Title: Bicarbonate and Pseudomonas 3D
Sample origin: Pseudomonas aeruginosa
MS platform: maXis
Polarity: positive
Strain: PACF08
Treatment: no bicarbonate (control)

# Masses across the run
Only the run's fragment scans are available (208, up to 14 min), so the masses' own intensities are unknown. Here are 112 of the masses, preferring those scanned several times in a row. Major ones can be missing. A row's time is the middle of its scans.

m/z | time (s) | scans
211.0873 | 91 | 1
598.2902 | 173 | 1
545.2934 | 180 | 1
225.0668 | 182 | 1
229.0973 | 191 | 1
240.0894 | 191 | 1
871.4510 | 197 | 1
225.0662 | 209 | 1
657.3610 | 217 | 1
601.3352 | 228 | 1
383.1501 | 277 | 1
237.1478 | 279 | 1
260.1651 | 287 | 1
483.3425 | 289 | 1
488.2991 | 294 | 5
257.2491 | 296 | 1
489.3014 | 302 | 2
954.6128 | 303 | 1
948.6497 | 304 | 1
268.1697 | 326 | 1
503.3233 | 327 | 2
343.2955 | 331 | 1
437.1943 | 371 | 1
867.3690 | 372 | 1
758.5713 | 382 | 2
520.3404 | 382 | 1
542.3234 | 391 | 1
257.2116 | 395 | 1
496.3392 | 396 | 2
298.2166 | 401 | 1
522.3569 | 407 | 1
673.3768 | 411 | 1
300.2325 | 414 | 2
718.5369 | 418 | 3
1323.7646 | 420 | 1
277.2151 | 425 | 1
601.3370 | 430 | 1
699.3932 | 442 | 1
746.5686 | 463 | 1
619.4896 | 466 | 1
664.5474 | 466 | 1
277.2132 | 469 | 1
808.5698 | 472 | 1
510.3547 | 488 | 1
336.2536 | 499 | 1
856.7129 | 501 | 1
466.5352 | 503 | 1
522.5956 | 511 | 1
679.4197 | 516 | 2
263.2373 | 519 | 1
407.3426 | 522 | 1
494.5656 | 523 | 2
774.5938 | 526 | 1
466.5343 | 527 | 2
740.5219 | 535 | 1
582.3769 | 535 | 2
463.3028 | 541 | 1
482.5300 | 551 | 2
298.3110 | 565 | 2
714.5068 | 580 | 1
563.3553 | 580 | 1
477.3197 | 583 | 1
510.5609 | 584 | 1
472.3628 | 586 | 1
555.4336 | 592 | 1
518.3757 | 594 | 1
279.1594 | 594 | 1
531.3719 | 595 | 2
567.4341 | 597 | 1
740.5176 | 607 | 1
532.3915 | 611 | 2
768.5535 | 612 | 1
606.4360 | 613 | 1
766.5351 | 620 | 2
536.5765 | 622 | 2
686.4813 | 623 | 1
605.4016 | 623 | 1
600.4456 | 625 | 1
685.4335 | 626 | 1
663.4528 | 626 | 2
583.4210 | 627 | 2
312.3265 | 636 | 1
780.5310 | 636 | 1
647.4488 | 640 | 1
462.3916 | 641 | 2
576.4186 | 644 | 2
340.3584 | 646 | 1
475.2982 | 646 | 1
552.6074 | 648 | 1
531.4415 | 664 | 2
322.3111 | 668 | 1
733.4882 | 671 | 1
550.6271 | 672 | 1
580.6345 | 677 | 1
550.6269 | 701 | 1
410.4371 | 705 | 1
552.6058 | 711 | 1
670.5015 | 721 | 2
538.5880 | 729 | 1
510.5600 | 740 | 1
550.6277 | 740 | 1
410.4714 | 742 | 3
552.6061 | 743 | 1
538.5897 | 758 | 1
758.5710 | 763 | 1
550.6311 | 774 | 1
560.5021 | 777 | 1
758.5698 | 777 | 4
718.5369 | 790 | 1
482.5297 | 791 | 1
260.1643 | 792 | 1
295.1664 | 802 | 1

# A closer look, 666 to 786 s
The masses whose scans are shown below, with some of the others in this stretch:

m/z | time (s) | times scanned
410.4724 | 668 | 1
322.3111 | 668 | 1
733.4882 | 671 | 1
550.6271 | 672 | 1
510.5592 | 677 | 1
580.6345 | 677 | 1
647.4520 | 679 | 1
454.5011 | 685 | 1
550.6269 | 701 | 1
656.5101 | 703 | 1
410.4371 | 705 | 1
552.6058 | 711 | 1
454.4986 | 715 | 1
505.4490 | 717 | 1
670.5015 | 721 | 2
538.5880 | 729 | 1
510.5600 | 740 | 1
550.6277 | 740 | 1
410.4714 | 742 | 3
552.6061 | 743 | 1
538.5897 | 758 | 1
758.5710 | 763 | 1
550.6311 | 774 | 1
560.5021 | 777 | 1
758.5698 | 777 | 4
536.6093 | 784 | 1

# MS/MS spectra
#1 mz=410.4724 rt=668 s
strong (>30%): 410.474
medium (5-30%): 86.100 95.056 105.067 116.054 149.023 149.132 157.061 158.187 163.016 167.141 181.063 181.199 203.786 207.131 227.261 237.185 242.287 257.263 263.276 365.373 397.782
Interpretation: Tentative composition C28H60N+. Some main peaks are unassigned, so the spectrum may be mixed.

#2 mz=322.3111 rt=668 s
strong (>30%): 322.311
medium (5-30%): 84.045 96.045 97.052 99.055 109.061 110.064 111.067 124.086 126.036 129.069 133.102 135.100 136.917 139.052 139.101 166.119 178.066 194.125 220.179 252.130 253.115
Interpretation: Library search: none. Formula: undetermined. Small ions: 84.045 C4H6NO+.

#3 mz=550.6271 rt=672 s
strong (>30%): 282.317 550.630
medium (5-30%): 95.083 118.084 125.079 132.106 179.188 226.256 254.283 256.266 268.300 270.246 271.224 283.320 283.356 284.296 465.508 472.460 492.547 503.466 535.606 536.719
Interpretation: Tentative composition C38H80N+. Some main peaks are unassigned, so the spectrum may be mixed.

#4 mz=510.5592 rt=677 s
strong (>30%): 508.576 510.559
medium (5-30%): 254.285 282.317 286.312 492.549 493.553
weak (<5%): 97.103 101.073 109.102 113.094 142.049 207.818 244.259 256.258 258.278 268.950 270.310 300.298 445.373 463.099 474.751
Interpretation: Tentative composition C34H72NO+. A better scan would help confirm this.

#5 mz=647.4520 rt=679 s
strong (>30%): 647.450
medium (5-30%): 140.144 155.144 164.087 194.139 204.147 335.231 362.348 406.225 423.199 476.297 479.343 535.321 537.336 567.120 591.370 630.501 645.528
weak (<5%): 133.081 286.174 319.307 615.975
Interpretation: Tentative composition C36H64NaO8+. This ion alone may not settle the call.

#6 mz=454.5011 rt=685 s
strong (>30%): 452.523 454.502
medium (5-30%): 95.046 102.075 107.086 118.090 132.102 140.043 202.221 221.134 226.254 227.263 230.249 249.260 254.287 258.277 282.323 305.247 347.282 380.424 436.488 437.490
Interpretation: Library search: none. Formula: undetermined. Losses from the precursor: H2O to 436.488. Small ions: 107.086 C8H11+.

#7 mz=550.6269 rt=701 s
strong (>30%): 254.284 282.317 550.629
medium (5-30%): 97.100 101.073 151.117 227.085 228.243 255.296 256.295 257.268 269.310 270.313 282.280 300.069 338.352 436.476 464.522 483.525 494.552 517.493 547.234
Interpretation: Tentative composition C38H80N+. Some main peaks are unassigned, so the spectrum may be mixed.

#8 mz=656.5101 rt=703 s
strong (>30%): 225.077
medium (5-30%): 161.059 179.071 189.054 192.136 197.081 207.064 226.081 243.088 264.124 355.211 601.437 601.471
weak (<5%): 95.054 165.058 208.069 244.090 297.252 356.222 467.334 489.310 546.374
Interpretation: C37H70NO8+; most likely C37H66O8 as [M+NH4]+. No structure assigned. (p = 0.78). Class: Carboxylic acids and derivatives.
Peak assignments:
  m/z 161.059 C10H9O2+
  m/z 179.071 C10H11O3+
  m/z 189.054 C11H9O3+
  m/z 197.081 C10H13O4+
  m/z 207.064 C11H11O4+
  m/z 225.077 C11H13O5+
  m/z 243.088 C14H13NO3+•
  m/z 264.124 C14H18NO4+
  m/z 355.211 C19H31O6+
  m/z 356.222 C22H30NO3+

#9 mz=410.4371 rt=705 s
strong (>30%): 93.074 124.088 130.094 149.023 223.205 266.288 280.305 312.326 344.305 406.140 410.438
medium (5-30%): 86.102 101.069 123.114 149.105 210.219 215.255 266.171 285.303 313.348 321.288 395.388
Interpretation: Tentative composition C27H56NO+. A better scan would help confirm this.

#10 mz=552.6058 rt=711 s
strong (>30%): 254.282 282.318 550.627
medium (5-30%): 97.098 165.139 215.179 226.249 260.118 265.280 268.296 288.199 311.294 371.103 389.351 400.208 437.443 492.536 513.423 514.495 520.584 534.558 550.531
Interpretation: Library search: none. Formula: undetermined. Small ions: 165.139 C10H17N2+.

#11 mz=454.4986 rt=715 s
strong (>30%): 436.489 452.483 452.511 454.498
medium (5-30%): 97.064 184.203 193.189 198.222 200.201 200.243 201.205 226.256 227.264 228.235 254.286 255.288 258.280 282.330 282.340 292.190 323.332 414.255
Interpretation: Tentative composition C30H64NO+.

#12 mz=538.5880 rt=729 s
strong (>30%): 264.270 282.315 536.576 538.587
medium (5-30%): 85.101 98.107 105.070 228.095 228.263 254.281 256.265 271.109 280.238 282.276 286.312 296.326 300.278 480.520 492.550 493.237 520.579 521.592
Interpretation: Tentative composition C36H76NO+. A better scan would help confirm this.

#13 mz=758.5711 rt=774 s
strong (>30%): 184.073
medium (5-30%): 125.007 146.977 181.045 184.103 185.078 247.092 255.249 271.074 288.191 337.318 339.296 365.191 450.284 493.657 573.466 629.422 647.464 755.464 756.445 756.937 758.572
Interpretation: C42H81NO8P+; most likely C42H80NO8P as [M+H]+. No structure assigned. (p = 0.98).
Peak assignments:
  m/z 184.073 C5H15NO4P+
  m/z 247.092 C7H20O7P+
  m/z 573.466 C33H66O5P+
  m/z 647.464 C35H68O8P+
  m/z 758.572 C42H81NO8P+ (precursor)

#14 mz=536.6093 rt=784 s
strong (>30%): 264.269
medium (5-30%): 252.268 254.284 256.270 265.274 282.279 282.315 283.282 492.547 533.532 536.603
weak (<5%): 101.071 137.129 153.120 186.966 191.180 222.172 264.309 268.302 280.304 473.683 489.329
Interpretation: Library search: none. Candidate ion formulas, none certain: C37H78N+, score 0.11.

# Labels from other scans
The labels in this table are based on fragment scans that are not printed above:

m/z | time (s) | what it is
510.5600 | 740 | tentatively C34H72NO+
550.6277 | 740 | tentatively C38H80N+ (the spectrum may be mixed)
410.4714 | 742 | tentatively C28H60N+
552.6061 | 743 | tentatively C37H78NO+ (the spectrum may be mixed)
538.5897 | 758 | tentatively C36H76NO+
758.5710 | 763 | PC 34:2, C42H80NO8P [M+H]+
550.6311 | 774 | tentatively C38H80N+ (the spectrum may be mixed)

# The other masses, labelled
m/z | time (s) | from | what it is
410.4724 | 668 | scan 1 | tentatively C28H60N+ (the spectrum may be mixed)
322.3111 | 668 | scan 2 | unknown
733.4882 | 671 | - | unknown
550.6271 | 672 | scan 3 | tentatively C38H80N+ (the spectrum may be mixed)
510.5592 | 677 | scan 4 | tentatively C34H72NO+
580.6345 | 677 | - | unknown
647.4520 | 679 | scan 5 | tentatively C36H64NaO8+
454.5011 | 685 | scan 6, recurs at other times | unknown (perhaps background, or a peak's tail)
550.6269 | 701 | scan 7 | tentatively C38H80N+ (the spectrum may be mixed)
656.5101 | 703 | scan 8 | probably C37H66O8 [M+NH4]+
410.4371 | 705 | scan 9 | tentatively C27H56NO+
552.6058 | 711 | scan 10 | unknown
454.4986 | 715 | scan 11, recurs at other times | tentatively C30H64NO+ (perhaps background, or a peak's tail)
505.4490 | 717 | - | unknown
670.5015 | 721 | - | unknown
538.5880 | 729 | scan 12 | tentatively C36H76NO+
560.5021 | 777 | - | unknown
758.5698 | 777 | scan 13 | probably C42H80NO8P [M+H]+
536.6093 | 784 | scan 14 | unknown